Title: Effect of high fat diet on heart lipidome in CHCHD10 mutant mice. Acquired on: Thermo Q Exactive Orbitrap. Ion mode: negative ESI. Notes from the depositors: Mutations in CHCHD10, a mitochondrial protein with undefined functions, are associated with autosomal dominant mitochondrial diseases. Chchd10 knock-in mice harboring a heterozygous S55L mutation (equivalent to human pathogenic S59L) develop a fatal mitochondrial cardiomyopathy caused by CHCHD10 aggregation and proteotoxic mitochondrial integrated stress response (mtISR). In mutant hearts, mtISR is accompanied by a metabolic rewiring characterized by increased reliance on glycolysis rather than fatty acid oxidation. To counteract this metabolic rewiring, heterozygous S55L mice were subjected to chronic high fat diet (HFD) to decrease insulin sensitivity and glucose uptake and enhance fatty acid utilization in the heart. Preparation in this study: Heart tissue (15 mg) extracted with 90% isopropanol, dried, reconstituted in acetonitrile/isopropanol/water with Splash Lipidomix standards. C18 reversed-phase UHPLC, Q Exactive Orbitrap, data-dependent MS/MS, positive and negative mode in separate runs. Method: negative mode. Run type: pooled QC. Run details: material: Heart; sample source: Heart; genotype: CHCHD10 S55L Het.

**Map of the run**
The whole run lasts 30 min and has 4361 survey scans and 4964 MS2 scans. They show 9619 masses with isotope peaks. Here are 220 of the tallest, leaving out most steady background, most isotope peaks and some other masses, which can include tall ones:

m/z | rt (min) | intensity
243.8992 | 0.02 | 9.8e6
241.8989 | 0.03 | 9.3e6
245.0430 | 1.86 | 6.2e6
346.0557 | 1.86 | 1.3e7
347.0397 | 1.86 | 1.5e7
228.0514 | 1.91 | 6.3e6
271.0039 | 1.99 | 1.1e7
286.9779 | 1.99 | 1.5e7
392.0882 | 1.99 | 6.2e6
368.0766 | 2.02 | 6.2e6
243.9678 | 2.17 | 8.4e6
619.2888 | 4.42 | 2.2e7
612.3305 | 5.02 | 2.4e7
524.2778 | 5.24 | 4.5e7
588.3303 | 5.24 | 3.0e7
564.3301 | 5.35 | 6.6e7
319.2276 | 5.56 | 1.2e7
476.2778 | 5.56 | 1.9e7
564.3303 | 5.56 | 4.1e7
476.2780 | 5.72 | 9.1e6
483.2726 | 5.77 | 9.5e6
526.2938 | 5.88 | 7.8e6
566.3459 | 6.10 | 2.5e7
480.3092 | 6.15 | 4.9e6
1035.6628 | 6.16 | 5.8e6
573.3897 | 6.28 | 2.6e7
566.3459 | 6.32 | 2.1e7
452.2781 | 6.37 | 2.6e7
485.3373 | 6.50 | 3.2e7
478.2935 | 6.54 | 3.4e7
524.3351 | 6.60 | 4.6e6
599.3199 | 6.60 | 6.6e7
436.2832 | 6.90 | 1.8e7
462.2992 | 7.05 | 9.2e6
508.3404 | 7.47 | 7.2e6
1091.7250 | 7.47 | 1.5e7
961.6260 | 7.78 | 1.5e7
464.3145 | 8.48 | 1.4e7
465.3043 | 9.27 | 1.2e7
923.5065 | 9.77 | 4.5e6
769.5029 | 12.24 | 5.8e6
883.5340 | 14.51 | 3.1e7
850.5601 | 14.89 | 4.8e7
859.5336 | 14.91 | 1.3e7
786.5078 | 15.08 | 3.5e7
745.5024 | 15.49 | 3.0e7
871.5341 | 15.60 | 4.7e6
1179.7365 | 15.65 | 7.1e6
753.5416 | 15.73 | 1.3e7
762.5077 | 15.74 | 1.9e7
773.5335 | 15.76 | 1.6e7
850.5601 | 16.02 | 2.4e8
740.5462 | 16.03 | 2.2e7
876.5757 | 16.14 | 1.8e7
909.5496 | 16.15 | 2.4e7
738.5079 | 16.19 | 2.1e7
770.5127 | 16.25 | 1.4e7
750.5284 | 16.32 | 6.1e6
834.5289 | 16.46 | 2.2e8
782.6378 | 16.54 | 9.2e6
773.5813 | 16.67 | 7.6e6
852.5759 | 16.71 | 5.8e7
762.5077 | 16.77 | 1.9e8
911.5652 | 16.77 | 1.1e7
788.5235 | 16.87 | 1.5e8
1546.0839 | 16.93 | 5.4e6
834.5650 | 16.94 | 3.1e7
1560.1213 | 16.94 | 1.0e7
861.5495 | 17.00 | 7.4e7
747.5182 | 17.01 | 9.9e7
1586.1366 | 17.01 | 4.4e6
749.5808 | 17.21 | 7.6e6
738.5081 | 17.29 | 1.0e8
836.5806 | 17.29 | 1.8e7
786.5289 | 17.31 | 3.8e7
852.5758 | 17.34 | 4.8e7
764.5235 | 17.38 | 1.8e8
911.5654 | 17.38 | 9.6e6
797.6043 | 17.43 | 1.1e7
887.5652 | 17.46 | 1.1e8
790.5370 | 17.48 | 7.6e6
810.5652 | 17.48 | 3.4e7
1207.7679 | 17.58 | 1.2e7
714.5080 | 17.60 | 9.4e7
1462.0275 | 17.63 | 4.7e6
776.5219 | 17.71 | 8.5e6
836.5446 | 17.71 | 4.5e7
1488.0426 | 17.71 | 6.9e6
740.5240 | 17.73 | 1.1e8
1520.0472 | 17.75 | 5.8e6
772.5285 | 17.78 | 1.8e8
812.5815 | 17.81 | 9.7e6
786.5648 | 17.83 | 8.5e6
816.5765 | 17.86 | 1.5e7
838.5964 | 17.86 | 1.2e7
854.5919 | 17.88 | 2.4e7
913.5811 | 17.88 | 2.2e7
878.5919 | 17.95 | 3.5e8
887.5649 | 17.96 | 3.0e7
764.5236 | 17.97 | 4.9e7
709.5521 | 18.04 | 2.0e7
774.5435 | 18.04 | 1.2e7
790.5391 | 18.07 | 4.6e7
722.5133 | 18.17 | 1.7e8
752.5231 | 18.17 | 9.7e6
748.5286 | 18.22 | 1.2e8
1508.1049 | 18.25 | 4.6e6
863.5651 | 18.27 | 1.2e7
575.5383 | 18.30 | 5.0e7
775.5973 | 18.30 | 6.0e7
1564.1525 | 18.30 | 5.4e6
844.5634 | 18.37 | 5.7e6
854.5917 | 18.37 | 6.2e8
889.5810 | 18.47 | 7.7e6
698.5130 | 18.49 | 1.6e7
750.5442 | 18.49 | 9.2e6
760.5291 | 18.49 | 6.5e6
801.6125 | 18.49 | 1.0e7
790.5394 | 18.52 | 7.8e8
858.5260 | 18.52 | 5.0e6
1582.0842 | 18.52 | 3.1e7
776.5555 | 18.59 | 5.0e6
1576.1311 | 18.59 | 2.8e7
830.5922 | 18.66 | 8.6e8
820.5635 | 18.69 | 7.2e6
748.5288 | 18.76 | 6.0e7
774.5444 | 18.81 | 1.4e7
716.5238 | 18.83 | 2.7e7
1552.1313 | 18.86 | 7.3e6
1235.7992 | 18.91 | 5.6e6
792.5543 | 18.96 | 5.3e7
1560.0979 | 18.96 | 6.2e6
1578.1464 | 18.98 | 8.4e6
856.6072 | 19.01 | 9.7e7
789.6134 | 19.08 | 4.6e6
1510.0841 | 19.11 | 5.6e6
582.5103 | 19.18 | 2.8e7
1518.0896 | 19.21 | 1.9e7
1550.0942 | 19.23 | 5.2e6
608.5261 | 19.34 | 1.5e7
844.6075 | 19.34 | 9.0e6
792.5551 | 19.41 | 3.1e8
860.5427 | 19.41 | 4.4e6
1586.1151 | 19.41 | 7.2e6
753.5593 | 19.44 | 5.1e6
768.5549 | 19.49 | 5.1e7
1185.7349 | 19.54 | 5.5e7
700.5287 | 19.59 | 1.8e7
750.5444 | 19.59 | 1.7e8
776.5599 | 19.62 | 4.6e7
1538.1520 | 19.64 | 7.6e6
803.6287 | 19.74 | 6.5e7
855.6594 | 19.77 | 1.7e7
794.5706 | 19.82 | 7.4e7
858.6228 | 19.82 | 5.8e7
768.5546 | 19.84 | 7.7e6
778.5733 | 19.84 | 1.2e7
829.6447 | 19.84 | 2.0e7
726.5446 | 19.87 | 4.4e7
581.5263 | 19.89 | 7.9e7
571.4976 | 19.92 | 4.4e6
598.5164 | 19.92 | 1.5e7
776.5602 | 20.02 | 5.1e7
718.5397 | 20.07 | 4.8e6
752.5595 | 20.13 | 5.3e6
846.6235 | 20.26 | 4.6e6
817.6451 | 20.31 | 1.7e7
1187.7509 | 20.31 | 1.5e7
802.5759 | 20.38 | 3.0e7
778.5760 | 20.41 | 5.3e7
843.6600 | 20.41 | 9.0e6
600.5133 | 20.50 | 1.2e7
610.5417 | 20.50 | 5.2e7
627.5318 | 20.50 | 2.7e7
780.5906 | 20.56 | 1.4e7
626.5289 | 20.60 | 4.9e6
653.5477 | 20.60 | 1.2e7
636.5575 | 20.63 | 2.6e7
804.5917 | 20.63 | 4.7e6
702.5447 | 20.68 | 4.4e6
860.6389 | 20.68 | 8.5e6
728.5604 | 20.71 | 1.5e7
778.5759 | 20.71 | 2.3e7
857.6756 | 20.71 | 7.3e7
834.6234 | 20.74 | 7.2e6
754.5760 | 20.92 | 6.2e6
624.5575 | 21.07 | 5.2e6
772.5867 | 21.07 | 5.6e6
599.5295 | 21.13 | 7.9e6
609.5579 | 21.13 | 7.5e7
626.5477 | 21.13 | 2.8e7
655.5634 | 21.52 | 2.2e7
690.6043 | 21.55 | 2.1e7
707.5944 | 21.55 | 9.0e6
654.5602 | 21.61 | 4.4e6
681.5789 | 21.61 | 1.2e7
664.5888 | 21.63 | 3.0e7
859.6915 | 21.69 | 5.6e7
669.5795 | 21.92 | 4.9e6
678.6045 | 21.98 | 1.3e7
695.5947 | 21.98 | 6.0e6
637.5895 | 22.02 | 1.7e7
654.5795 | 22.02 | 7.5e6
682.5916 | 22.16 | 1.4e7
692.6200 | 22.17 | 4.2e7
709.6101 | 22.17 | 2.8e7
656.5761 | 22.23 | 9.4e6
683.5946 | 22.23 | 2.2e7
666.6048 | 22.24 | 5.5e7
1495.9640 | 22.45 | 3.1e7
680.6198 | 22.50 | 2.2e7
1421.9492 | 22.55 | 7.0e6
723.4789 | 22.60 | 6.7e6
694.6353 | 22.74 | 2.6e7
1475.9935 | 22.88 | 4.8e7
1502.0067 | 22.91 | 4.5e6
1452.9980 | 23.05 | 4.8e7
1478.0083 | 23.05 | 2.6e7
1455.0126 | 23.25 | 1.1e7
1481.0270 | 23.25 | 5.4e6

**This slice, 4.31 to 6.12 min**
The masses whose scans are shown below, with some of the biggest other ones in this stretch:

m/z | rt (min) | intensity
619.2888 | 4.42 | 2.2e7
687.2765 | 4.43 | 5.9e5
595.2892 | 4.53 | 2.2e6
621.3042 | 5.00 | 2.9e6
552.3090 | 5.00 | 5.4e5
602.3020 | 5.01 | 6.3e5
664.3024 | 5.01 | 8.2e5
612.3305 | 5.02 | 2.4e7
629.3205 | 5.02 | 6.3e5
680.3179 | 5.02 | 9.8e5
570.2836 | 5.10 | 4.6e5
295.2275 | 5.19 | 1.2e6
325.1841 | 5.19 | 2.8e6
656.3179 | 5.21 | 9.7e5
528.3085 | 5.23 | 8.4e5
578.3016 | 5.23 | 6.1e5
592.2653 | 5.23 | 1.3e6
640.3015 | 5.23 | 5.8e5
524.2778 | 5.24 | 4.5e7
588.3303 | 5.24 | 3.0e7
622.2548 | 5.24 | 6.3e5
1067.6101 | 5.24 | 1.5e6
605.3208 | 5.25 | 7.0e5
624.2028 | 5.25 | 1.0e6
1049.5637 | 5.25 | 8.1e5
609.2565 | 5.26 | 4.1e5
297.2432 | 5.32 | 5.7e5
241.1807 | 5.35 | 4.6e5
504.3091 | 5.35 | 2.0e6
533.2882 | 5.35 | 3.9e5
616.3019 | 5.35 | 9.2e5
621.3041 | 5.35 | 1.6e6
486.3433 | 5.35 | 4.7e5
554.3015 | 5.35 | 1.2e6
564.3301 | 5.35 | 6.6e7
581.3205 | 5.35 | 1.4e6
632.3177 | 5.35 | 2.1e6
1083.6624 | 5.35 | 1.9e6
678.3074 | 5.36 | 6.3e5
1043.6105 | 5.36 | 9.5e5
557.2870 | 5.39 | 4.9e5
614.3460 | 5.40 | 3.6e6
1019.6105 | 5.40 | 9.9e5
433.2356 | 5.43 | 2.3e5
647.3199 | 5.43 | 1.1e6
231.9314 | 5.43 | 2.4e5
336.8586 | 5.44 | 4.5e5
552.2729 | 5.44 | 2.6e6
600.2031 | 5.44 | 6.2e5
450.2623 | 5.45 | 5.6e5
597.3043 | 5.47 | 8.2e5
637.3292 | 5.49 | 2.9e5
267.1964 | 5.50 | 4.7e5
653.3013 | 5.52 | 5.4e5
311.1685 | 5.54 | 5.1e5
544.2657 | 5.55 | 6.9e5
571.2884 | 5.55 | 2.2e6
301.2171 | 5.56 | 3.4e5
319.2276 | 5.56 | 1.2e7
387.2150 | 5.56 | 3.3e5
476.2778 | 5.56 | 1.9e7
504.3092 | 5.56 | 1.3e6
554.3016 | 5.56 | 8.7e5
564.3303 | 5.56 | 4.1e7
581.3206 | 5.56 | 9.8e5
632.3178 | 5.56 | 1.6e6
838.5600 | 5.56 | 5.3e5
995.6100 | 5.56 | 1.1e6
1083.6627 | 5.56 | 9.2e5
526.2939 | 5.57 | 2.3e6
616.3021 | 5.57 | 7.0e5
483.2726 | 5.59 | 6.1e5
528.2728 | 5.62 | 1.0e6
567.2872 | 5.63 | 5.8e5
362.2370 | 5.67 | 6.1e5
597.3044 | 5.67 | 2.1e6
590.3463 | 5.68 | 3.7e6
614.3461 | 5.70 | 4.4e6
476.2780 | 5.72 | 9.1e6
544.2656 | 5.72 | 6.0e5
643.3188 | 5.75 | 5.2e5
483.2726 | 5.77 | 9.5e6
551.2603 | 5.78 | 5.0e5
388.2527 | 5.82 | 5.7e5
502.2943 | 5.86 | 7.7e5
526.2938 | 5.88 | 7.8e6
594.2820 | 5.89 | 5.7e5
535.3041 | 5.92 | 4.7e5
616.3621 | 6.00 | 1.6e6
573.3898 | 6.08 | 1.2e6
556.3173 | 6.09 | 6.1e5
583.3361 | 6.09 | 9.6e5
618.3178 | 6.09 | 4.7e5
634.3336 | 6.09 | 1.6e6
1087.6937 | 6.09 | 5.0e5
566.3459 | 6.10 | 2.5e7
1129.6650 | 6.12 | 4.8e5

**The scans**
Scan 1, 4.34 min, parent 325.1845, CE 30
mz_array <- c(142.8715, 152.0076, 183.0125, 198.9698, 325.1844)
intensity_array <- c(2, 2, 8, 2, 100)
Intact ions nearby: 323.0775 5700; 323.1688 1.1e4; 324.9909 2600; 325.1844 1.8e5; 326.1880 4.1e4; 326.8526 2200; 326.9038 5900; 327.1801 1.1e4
Tentative composition C18H29O3S-.
Assigned peaks:
183.0125: C8H7O3S-
325.1844: C18H29O3S- (precursor)

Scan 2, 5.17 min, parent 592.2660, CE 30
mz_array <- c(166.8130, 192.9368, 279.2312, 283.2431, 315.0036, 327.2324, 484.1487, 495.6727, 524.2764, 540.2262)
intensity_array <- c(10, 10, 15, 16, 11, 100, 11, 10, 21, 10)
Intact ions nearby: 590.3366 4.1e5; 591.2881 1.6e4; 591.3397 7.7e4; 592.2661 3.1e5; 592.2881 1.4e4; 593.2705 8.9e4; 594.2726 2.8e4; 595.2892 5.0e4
A weak lead: LPE 22:6, C27H44NO7P, [M-H+HCOONa]-. Another ion of the same compound would help confirm this.
Assigned peaks:
279.2312: C16H32NaO2-
283.2431: C21H31-
327.2324: C22H31O2-

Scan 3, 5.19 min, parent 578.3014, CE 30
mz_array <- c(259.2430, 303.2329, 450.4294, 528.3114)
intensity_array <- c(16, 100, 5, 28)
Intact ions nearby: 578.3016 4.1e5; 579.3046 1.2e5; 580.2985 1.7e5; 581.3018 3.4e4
Ion C28H50ClNO7P-, likely [M+Cl]- of C28H50NO7P; structure open. Class: Glycerophospholipids.
Assigned peaks:
259.2430: C19H31-
303.2329: C20H31O2-

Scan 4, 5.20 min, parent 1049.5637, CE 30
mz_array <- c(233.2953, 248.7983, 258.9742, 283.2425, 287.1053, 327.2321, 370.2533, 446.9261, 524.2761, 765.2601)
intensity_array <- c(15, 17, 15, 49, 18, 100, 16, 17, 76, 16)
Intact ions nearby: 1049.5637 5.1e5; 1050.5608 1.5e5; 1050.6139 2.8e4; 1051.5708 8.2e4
Appears at about the same time as scan 2, and the two masses fit one molecule, C27H44NO7P, as [M-H+HCOONa]- there and [2M-H]- here. That would make the ion C54H87N2O14P2-.
Assigned peaks:
283.2425: C21H31-
287.1053: C13H20O5P-
327.2321: C22H31O2-
370.2533: C27H32N-

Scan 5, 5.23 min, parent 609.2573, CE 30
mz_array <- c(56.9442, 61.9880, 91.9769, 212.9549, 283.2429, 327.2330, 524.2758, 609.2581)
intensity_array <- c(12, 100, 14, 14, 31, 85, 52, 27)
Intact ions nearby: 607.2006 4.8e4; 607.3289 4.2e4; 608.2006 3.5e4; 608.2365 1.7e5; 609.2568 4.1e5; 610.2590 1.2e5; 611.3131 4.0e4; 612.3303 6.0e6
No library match. No confident formula.

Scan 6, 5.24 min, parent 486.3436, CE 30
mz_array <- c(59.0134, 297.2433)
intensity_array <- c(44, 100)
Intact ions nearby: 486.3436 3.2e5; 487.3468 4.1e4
The ion is C26H48NO7-.
Assigned peaks:
59.0134: C2H3O2-
297.2433: C18H33O3-

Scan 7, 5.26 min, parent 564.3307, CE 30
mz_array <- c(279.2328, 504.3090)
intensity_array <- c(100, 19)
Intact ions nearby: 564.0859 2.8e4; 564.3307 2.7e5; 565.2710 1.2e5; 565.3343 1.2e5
lysophosphatidylcholine; LPC 18:2; C26H50NO7P; [M+HCOO]-.
Assigned peaks:
279.2328: C18H31O2-
504.3090: C25H47NO7P-

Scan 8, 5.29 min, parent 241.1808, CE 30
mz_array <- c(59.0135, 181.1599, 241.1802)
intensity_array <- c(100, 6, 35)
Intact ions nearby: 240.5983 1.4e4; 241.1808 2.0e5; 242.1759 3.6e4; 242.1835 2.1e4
Ion C14H25O3-, likely [M-H]- of C14H26O3; structure open.
Assigned peaks:
59.0135: C2H3O2-
181.1599: C12H21O-
241.1802: C14H25O3- (precursor)

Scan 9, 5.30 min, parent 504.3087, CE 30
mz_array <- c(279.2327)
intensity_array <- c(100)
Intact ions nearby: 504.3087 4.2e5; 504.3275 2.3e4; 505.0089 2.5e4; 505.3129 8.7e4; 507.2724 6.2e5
Comes out with scan 7, which has this ion among its fragments, so it may be a piece formed before the scan. Without that clue: The ion is C25H47NO7P-. Another ion of the same compound would help confirm this.
Assigned peaks:
279.2327: C18H31O2-

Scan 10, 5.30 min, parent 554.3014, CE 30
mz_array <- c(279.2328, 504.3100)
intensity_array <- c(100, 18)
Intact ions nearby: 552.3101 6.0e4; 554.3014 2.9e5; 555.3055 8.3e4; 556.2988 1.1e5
Appears at about the same time as scan 7, and the two masses fit one molecule, C26H50NO7P, as [M+HCOO]- there and [M+Cl]- here. A weak lead: LPC 18:2, C26H50NO7P, [M+Cl]-.
Assigned peaks:
279.2328: C18H31O2-

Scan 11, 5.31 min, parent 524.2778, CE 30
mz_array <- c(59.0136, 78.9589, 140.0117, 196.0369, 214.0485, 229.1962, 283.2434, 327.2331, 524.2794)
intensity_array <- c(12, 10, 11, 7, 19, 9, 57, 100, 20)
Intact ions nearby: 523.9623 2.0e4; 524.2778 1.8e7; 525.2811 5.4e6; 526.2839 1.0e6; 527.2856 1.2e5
Comes out with scan 2, and the two masses fit one molecule, C27H44NO7P, as [M-H+HCOONa]- there and [M-H]- here. Lipid: LPE 22:6 (C27H44NO7P, [M-H]-).
Assigned peaks:
59.0136: C2H3O2-
78.9589: O3P-
140.0117: C2H7NO4P-
214.0485: C5H13NO6P-
229.1962: C17H25-
283.2434: C21H31-
327.2331: C22H31O2-
524.2794: C27H43NO7P- (precursor)

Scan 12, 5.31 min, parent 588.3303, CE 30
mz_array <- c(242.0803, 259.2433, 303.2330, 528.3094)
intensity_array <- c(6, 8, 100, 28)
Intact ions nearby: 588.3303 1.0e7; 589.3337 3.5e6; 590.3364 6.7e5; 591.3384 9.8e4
Elutes with scan 3, and the two masses fit one molecule, C28H50NO7P, as [M+Cl]- there and [M+HCOO]- here. Level 3: LPC 20:4 | C28H50NO7P | [M+HCOO]-. The chain is known only by its carbons and double bonds.
Assigned peaks:
242.0803: C7H17NO6P-
259.2433: C19H31-
303.2330: C20H31O2-
528.3094: C27H47NO7P-

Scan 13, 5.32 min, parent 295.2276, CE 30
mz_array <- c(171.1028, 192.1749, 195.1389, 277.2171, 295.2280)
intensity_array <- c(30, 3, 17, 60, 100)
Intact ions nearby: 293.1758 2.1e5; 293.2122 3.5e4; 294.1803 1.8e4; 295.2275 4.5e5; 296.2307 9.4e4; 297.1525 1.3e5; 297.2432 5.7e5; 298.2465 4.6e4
A weak lead: FA 18:2;O, C18H32O3, [M-H]-.
Assigned peaks:
171.1028: C9H15O3-
195.1389: C12H19O2-
277.2171: C18H29O2-
295.2280: C18H31O3- (precursor)

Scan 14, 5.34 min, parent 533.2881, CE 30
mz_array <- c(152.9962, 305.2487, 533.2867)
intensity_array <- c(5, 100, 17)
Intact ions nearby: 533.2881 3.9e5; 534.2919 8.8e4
Likely the lipid LPG 20:3 (C26H47O9P, [M-H]-).
Assigned peaks:
152.9962: C3H6O5P-
305.2487: C20H33O2-
533.2867: C26H46O9P- (precursor)

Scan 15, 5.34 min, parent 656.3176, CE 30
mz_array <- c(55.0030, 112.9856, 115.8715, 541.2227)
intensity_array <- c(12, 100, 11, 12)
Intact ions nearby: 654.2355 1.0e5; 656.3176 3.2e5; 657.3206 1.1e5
Appears at about the same time as scan 12, and the two masses fit one molecule, C28H50NO7P, as [M+HCOO]- there and [M+HCOO+HCOONa]- here. So this ion is probably C30H52NNaO11P-.
Assigned peaks:
112.9856: C2H2NaO4-

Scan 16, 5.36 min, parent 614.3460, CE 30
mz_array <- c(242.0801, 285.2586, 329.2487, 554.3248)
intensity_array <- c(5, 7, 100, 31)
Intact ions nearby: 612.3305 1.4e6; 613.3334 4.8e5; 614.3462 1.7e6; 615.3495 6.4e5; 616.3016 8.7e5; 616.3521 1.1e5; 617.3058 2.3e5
Level 3: LPC 22:5 | C30H52NO7P | [M+HCOO]-.
Assigned peaks:
242.0801: C7H17NO6P-
285.2586: C21H33-
329.2487: C22H33O2-
554.3248: C29H49NO7P-

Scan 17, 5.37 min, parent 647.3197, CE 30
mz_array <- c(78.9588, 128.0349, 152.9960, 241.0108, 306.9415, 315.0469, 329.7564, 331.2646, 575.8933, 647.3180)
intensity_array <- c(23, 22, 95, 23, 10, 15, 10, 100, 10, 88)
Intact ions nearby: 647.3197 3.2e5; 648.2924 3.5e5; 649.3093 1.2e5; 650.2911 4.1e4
lysophosphatidylinositol; LPI 22:4; C31H53O12P; [M-H]-.
Assigned peaks:
78.9588: O3P-
152.9960: C3H6O5P-
331.2646: C22H35O2-
647.3180: C31H52O12P- (precursor)

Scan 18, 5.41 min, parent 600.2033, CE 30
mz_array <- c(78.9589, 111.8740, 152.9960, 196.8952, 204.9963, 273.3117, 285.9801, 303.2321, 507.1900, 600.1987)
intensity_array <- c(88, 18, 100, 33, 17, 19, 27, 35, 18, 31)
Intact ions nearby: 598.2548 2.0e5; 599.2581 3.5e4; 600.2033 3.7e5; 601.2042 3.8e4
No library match. Tentative formulas, best first: C18H39N3O17P- 0.35.

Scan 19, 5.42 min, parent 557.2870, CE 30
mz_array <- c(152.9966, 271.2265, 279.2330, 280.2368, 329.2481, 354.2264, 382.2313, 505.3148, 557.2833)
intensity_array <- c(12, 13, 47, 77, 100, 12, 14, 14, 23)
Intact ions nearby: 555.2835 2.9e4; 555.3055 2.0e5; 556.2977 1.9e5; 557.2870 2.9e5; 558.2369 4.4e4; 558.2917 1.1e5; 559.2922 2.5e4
A weak lead: LPG 22:5, C28H47O9P, [M-H]-.
Assigned peaks:
152.9966: C3H6O5P-
279.2330: C18H31O2-
329.2481: C22H33O2-
557.2833: C28H46O9P- (precursor)

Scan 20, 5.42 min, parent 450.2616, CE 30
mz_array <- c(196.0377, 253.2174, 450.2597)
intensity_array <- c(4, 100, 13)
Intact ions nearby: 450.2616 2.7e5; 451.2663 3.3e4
Level 3: LPE 16:1 | C21H42NO7P | [M-H]-.
Assigned peaks:
196.0377: C5H11NO5P-
253.2174: C16H29O2-
450.2597: C21H41NO7P- (precursor)

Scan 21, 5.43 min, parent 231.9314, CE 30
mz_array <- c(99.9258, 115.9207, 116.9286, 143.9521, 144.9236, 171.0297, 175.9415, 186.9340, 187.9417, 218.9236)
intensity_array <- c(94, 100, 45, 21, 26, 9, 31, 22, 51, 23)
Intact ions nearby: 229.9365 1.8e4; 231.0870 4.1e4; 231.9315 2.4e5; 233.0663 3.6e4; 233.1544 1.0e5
Likely inorganic or metal-containing ion.

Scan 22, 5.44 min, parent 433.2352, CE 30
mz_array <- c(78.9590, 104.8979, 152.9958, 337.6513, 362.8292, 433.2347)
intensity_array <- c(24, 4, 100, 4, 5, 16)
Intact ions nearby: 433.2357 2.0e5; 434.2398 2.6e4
A weak lead: LPA 18:2, C21H39O7P, [M-H]-.
Assigned peaks:
78.9590: O3P-
152.9958: C3H6O5P-
433.2347: C21H38O7P- (precursor)

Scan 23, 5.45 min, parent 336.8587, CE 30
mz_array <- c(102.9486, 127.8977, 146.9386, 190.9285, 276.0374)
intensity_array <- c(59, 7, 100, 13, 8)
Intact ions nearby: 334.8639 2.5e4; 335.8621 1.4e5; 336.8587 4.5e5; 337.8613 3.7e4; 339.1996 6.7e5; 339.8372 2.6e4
Likely inorganic or metal-containing ion.

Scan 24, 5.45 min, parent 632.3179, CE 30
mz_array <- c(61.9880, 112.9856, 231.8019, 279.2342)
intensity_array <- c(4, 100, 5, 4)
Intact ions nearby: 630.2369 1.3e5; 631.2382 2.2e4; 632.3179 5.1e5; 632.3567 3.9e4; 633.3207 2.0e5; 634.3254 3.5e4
Elutes with scan 7, and the two masses fit one molecule, C26H50NO7P, as [M+HCOO]- there and [M+HCOO+HCOONa]- here. The ion is then C28H52NNaO11P-.
Assigned peaks:
112.9856: C2H2NaO4-

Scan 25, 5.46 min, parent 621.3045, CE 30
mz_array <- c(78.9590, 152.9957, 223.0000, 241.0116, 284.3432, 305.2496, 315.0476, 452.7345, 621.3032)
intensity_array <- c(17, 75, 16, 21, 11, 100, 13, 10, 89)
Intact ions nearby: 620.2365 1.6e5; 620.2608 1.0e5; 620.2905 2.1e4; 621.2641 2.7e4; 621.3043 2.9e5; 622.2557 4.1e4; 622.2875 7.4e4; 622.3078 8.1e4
LPI 20:3, C29H51O12P, [M-H]-; lysophosphatidylinositol by its class-specific fragments.
Assigned peaks:
78.9590: O3P-
152.9957: C3H6O5P-
241.0116: C6H10O8P-
305.2496: C20H33O2-
315.0476: C9H16O10P-
621.3032: C29H50O12P- (precursor)

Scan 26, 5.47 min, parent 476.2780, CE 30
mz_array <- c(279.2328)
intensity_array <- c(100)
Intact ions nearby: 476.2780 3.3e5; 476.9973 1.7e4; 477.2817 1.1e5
Lipid: LPE 18:2 (C23H44NO7P, [M-H]-).
Assigned peaks:
279.2328: C18H31O2-

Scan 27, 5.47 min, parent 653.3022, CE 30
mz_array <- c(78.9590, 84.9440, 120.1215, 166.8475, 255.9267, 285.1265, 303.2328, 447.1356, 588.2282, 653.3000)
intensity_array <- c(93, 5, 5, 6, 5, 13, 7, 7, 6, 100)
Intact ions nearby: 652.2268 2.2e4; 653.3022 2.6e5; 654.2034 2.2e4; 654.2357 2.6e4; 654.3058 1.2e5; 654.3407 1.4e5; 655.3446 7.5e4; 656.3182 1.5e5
Tentative composition C33H51O9P2-.
Assigned peaks:
78.9590: O3P-
285.1265: C14H22O4P-
303.2328: C20H31O2-
447.1356: C19H29O8P2-
653.3000: C33H51O9P2- (precursor)

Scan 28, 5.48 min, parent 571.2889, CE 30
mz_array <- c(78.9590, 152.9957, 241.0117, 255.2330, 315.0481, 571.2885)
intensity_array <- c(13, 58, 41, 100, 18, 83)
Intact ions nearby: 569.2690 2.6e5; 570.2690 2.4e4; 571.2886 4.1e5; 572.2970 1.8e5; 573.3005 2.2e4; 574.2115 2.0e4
Fragments are those of a lysophosphatidylinositol. Mass fits LPI 16:0, C25H49O12P, as [M-H]-. Branching and the place of the chain on the backbone are not determined.
Assigned peaks:
78.9590: O3P-
152.9957: C3H6O5P-
241.0117: C6H10O8P-
255.2330: C16H31O2-
315.0481: C9H16O10P-
571.2885: C25H48O12P- (precursor)

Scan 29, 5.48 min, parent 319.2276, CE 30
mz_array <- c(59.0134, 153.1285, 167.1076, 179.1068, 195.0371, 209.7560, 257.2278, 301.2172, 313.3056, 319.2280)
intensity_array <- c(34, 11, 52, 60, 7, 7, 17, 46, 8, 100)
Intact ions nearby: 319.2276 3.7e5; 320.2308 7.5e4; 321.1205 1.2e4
Ion C20H31O3-, likely [M-H]- of C20H32O3; structure open.
Assigned peaks:
59.0134: C2H3O2-
153.1285: C10H17O-
167.1076: C10H15O2-
179.1068: C11H15O2-
257.2278: C19H29-
301.2172: C20H29O2-
319.2280: C20H31O3- (precursor)

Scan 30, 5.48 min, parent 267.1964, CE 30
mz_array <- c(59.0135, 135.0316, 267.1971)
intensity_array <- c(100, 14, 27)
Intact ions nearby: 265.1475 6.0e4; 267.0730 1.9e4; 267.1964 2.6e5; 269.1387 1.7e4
The ion is C16H27O3-.
Assigned peaks:
59.0135: C2H3O2-
267.1971: C16H27O3- (precursor)

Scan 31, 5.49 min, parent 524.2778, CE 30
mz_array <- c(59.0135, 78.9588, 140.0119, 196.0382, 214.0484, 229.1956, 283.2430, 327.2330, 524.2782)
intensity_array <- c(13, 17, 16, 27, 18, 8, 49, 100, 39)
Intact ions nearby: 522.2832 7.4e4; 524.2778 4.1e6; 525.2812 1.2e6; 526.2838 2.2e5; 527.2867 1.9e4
This mass peaks at the same time as that of scan 2, and together they fit one molecule, C27H44NO7P, as [M-H+HCOONa]- there and [M-H]- here. Level 3: LPE 22:6 | C27H44NO7P | [M-H]-.
Assigned peaks:
59.0135: C2H3O2-
78.9588: O3P-
140.0119: C2H7NO4P-
196.0382: C5H11NO5P-
214.0484: C5H13NO6P-
229.1956: C17H25-
283.2430: C21H31-
327.2330: C22H31O2-
524.2782: C27H43NO7P- (precursor)

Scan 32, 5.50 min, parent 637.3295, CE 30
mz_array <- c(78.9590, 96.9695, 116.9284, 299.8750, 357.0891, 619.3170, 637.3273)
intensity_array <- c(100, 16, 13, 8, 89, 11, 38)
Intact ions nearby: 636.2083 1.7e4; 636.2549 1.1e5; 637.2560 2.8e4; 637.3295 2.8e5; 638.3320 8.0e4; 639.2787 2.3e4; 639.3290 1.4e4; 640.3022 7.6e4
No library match. Tentative formulas, best first: C29H54N2O9PS- 0.71. If right, neutral C29H55N2O9PS, [M-H]-. Assuming C29H54N2O9PS-: peaks explained: 619.3170 C29H52N2O8PS-, 357.0891 C11H22N2O7PS-, 96.9695 H2O4P-, 78.9590 O3P-.

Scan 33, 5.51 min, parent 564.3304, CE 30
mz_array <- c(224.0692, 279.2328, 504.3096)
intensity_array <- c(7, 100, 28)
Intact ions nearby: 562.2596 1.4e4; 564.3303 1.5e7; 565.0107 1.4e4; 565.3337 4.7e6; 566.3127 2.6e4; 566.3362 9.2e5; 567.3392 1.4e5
Level 3: LPC 18:2 | C26H50NO7P | [M+HCOO]-. Double-bond position and branching are not determined.
Assigned peaks:
224.0692: C7H15NO5P-
279.2328: C18H31O2-
504.3096: C25H47NO7P-

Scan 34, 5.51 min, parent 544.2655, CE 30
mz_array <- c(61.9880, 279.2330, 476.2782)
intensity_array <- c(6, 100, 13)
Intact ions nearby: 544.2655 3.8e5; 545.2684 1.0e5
Elutes with scan 26, and together they fit one molecule, C23H44NO7P, as [M-H]- there and [M-H+HCOONa]- here. Likely the lipid LPE 18:2 (C23H44NO7P, [M-H+HCOONa]-). Another ion of the same compound would help confirm this.
Assigned peaks:
279.2330: C18H31O2-
476.2782: C23H43NO7P-

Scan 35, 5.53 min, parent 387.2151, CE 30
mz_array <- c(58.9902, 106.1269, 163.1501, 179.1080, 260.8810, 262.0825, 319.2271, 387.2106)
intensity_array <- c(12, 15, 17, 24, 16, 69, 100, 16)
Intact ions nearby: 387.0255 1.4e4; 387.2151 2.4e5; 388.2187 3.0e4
Comes out with scan 29, and together they fit one molecule, C20H32O3, as [M-H]- there and [M-H+HCOONa]- here. Likely the lipid FA 20:4;O (C20H32O3, [M-H+HCOONa]-). Another ion of the same compound would help confirm this.
Assigned peaks:
163.1501: C12H19-
179.1080: C11H15O2-
262.0825: C12H15NaO5-•
319.2271: C20H31O3-

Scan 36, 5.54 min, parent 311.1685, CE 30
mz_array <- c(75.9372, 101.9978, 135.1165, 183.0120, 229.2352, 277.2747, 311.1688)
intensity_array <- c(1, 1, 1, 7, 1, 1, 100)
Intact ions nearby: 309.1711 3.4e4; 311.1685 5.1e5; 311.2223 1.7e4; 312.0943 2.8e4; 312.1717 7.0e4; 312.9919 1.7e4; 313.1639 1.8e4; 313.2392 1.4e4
Tentative composition C17H27O3S-.
Chance of each structure for C17H28O3S [M-H]-:
C11-LAS, CCCCCCC(CCCC)c1ccc(S(=O)(=O)O)cc1, p=17%
4-undecan-3-ylbenzenesulfonic acid, CCCCCCCCC(CC)c1ccc(S(=O)(=O)O)cc1, p=10%
4-undecylbenzenesulfonic acid, CCCCCCCCCCCc1ccc(S(=O)(=O)O)cc1, p=4%
none of these, p=69%
Assigned peaks:
183.0120: C8H7O3S-
311.1688: C17H27O3S- (precursor)

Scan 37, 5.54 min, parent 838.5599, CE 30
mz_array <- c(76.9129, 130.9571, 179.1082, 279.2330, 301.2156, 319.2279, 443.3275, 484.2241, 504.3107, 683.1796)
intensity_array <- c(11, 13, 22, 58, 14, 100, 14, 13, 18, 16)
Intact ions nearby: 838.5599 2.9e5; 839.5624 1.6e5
A weak lead: PC 38:5;O2, C46H82NO10P, [M-H]-.
Assigned peaks:
179.1082: C11H15O2-
279.2330: C18H31O2-
319.2279: C20H31O3-
484.2241: C24H37O8P-•
504.3107: C25H47NO7P-

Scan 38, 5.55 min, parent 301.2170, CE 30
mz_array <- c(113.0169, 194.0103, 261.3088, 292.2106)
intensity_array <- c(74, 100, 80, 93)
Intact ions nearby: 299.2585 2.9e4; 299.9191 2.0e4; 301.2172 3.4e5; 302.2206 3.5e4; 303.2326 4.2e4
Elutes with scan 29, whose fragments include this mass, so it may be a piece formed before the scan. From this scan alone: Tentative composition C20H29O2-. May be an in-source fragment. Some main peaks are unassigned, so the spectrum may be mixed.

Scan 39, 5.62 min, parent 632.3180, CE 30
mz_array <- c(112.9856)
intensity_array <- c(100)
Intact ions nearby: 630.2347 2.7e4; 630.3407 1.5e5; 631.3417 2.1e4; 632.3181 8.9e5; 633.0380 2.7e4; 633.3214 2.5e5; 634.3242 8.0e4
Comes out with scan 33, and the two masses fit one molecule, C26H50NO7P, as [M+HCOO]- there and [M+HCOO+HCOONa]- here. That would make the ion C28H52NNaO11P-.
Assigned peaks:
112.9856: C2H2NaO4-

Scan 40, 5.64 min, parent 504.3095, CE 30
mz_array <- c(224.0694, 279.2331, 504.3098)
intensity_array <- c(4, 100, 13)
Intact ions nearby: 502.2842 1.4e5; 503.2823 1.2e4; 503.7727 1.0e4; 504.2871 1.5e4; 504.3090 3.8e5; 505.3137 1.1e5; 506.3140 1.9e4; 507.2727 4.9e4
Elutes with scan 33, which has this ion among its fragments, so it may be a piece formed before the scan. From this scan alone: Ion C25H47NO7P-, likely [M-H]- of C25H48NO7P; structure open.
Chance of each structure for C25H48NO7P [M-H]-:
CCCCCC=CCC=CCCCCCCCC(=O)OCC(O)COP(=O)(O)OCCN(C)C (in silico), p=13%
CCCCCC=CCC=CCCCCCCCC(=O)OC(CO)COP(=O)(O)OCCN(C)C, p=13%
none of these, p=74%
Assigned peaks:
224.0694: C7H15NO5P-
279.2331: C18H31O2-
504.3098: C25H47NO7P- (precursor)

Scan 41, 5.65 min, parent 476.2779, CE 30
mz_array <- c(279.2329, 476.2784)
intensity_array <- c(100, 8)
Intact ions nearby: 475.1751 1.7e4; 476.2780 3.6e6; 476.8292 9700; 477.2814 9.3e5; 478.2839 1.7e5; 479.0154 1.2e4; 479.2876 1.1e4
[M-H]- of LPE 18:2, C23H44NO7P (rule-based lipid annotation).
Assigned peaks:
279.2329: C18H31O2-
476.2784: C23H43NO7P- (precursor)

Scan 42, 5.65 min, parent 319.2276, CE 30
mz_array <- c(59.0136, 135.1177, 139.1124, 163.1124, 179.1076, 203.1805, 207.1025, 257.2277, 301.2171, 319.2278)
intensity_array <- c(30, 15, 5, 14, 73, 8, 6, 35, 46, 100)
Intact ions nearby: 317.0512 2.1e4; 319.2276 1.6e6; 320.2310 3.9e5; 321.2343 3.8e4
Comes out with scan 35, and the two masses fit one molecule, C20H32O3, as [M-H+HCOONa]- there and [M-H]- here. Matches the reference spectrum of FA 20:4;O: C20H32O3, ion [M-H]-.
Assigned peaks:
59.0136: C2H3O2-
135.1177: C10H15-
139.1124: C9H15O-
163.1124: C11H15O-
179.1076: C11H15O2-
203.1805: C15H23-
257.2277: C19H29-
301.2171: C20H29O2-
319.2278: C20H31O3- (precursor)

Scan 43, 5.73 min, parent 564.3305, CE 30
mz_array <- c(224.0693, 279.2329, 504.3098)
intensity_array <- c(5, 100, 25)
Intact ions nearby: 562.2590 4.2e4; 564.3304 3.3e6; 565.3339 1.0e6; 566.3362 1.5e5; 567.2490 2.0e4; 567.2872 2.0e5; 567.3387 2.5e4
Level 3: LPC 18:2 | C26H50NO7P | [M+HCOO]-. The chain is known only by its carbons and double bonds.
Assigned peaks:
224.0693: C7H15NO5P-
279.2329: C18H31O2-
504.3098: C25H47NO7P-

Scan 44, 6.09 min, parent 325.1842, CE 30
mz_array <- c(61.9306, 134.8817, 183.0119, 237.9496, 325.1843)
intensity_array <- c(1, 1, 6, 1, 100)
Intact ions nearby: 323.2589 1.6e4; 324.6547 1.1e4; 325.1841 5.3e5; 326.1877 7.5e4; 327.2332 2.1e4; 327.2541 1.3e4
Ion C18H29O3S-, likely [M-H]- of C18H30O3S; structure open.
Assigned peaks:
183.0119: C8H7O3S-
325.1843: C18H29O3S- (precursor)

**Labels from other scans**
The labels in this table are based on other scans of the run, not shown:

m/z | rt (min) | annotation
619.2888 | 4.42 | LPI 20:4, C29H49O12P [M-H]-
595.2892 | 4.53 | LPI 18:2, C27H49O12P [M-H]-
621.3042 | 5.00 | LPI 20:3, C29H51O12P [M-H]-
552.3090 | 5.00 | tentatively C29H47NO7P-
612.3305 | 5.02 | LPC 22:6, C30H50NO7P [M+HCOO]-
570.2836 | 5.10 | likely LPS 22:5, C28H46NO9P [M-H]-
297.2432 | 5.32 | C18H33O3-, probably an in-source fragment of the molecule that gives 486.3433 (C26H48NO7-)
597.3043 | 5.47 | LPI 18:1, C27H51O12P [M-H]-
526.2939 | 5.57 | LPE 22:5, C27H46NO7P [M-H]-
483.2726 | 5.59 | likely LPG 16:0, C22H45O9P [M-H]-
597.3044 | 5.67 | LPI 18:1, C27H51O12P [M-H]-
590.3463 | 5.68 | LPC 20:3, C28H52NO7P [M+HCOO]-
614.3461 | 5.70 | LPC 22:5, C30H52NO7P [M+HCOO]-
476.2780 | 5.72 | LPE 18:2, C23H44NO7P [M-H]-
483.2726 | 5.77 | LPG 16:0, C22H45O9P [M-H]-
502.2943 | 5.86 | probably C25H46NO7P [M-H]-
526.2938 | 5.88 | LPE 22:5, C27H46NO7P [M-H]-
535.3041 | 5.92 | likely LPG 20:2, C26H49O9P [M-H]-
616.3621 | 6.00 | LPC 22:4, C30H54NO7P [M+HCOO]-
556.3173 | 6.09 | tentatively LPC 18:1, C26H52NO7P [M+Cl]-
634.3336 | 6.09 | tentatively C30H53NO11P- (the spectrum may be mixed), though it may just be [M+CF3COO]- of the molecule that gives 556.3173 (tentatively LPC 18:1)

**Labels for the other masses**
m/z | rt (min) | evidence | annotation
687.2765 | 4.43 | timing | probably [M-H+HCOONa]- of the molecule that gives 619.2888 (LPI 20:4)
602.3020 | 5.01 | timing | probably [M+Cl]- of the molecule that gives 612.3305 (LPC 22:6)
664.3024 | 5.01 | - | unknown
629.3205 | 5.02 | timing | probably [M+NO3]- of the molecule that gives 612.3305 (LPC 22:6)
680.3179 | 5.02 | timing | probably [M+HCOO+HCOONa]- of the molecule that gives 612.3305 (LPC 22:6)
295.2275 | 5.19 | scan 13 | tentatively FA 18:2;O, C18H32O3 [M-H]-
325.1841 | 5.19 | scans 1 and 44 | probably C18H30O3S [M-H]-
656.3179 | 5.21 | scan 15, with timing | probably [M+HCOO+HCOONa]- of the molecule that gives 588.3303 (LPC 20:4)
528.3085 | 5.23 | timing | probably an in-source fragment of the molecule that gives 588.3303 (LPC 20:4)
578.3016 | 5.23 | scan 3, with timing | probably [M+Cl]- of the molecule that gives 588.3303 (LPC 20:4)
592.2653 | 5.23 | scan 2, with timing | probably [M-H+HCOONa]- of the molecule that gives 524.2778 (LPE 22:6)
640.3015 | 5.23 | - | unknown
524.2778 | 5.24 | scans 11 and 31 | LPE 22:6, C27H44NO7P [M-H]-
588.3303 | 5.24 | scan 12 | LPC 20:4, C28H50NO7P [M+HCOO]-
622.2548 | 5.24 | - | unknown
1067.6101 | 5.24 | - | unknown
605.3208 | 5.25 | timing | probably [M+NO3]- of the molecule that gives 588.3303 (LPC 20:4)
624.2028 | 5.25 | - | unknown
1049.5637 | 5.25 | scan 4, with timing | probably [2M-H]- of the molecule that gives 524.2778 (LPE 22:6)
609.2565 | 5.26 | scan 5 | unknown
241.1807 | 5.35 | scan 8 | probably C14H26O3 [M-H]-
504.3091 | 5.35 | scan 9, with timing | C25H47NO7P-, probably an in-source fragment of the molecule that gives 564.3301 (LPC 18:2)
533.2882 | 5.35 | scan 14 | likely LPG 20:3, C26H47O9P [M-H]-
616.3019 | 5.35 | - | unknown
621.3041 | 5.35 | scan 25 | LPI 20:3, C29H51O12P [M-H]-
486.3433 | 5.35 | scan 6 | C26H48NO7-
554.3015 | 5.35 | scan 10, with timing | probably [M+Cl]- of the molecule that gives 564.3301 (LPC 18:2)
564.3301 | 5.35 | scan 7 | LPC 18:2, C26H50NO7P [M+HCOO]-
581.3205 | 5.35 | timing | probably [M+NO3]- of the molecule that gives 564.3301 (LPC 18:2)
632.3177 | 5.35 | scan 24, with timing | probably [M+HCOO+HCOONa]- of the molecule that gives 564.3301 (LPC 18:2)
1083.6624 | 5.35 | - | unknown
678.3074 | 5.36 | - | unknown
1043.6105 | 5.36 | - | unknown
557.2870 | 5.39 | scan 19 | tentatively LPG 22:5, C28H47O9P [M-H]-
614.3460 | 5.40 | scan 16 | LPC 22:5, C30H52NO7P [M+HCOO]-
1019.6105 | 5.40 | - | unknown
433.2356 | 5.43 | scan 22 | tentatively LPA 18:2, C21H39O7P [M-H]-
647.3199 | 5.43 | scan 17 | LPI 22:4, C31H53O12P [M-H]-
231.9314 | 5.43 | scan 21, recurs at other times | probably an inorganic or metal-containing ion (perhaps background, or a peak's tail)
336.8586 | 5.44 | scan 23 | probably an inorganic or metal-containing ion
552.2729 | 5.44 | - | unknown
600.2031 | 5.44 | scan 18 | unknown
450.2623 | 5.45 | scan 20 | LPE 16:1, C21H42NO7P [M-H]-
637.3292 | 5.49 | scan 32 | unknown
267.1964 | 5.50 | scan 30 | C16H27O3-
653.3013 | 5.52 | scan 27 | tentatively C33H51O9P2-
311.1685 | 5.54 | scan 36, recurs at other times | tentatively C17H27O3S- (perhaps background, or a peak's tail)
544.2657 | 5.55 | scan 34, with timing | probably [M-H+HCOONa]- of the molecule that gives 476.2778 (LPE 18:2)
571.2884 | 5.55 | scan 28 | LPI 16:0, C25H49O12P [M-H]-
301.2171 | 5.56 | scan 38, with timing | C20H29O2-, probably an in-source fragment of the molecule that gives 319.2276 (putatively FA 20:4;O)
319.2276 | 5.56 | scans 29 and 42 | putatively FA 20:4;O, C20H32O3 [M-H]-
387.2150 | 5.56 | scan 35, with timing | probably [M-H+HCOONa]- of the molecule that gives 319.2276 (putatively FA 20:4;O)
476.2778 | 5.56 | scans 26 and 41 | LPE 18:2, C23H44NO7P [M-H]-
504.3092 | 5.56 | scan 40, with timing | C25H47NO7P-, probably an in-source fragment of the molecule that gives 564.3303 (LPC 18:2)
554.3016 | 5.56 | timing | probably [M+Cl]- of the molecule that gives 564.3303 (LPC 18:2)
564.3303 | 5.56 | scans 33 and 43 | LPC 18:2, C26H50NO7P [M+HCOO]-
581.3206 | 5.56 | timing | probably [M+NO3]- of the molecule that gives 564.3303 (LPC 18:2)
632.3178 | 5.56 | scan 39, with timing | probably [M+HCOO+HCOONa]- of the molecule that gives 564.3303 (LPC 18:2)
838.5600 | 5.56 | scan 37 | tentatively PC 38:5;O2, C46H82NO10P [M-H]-
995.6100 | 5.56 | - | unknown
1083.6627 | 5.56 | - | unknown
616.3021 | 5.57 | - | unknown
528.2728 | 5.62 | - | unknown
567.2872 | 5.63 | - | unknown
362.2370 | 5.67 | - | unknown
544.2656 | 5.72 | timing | probably [M-H+HCOONa]- of the molecule that gives 476.2780 (LPE 18:2)
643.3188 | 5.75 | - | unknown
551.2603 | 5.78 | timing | probably [M-H+HCOONa]- of the molecule that gives 483.2726 (LPG 16:0)
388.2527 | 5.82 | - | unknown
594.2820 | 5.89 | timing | probably [M-H+HCOONa]- of the molecule that gives 526.2938 (LPE 22:5)
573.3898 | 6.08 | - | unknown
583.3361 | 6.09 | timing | probably [M+NO3]- of the molecule that gives 556.3173 (tentatively LPC 18:1)
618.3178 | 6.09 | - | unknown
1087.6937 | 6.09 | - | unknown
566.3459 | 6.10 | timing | probably [M+HCOO]- of the molecule that gives 556.3173 (tentatively LPC 18:1)
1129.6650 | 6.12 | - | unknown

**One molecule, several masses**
- At 4.42 min, 2 masses probably come from one molecule, LPI 20:4 (C29H49O12P): 619.2888 [M-H]- and 687.2765 [M-H+HCOONa]-.
- At 5.02 min, 4 masses probably come from one molecule, LPC 22:6 (C30H50NO7P): 612.3305 [M+HCOO]-, 602.3020 [M+Cl]-, 629.3205 [M+NO3]- and 680.3179 [M+HCOO+HCOONa]-.
- At 5.24 min, 3 masses probably come from one molecule, LPE 22:6 (C27H44NO7P): 524.2778 [M-H]-, 592.2653 [M-H+HCOONa]- and 1049.5637 [2M-H]-.
- At 5.24 min, 5 masses probably come from one molecule, LPC 20:4 (C28H50NO7P): 588.3303 [M+HCOO]-, 578.3016 [M+Cl]-, 605.3208 [M+NO3]-, 656.3179 [M+HCOO+HCOONa]- and 528.3085 fragment.
- At 5.35 min, 5 masses probably come from one molecule, LPC 18:2 (C26H50NO7P): 564.3301 [M+HCOO]-, 554.3015 [M+Cl]-, 581.3205 [M+NO3]-, 632.3177 [M+HCOO+HCOONa]- and 504.3091 fragment.
- At 5.56 min, 5 masses probably come from one molecule, LPC 18:2 (C26H50NO7P): 564.3303 [M+HCOO]-, 554.3016 [M+Cl]-, 581.3206 [M+NO3]-, 632.3178 [M+HCOO+HCOONa]- and 504.3092 fragment.
- At 5.56 min, 2 masses probably come from one molecule, LPE 18:2 (C23H44NO7P): 476.2778 [M-H]- and 544.2657 [M-H+HCOONa]-.
- At 5.56 min, 3 masses probably come from one molecule, putatively FA 20:4;O (C20H32O3): 319.2276 [M-H]-, 387.2150 [M-H+HCOONa]- and 301.2171 fragment.
- At 5.72 min, 2 masses probably come from one molecule, LPE 18:2 (C23H44NO7P): 476.2780 [M-H]- and 544.2656 [M-H+HCOONa]-.
- At 5.77 min, 2 masses probably come from one molecule, LPG 16:0 (C22H45O9P): 483.2726 [M-H]- and 551.2603 [M-H+HCOONa]-.
- At 5.88 min, 2 masses probably come from one molecule, LPE 22:5 (C27H46NO7P): 526.2938 [M-H]- and 594.2820 [M-H+HCOONa]-.
- At 6.09 min, 3 masses probably come from one molecule, tentatively LPC 18:1 (C26H52NO7P): 556.3173 [M+Cl]-, 566.3459 [M+HCOO]- and 583.3361 [M+NO3]-.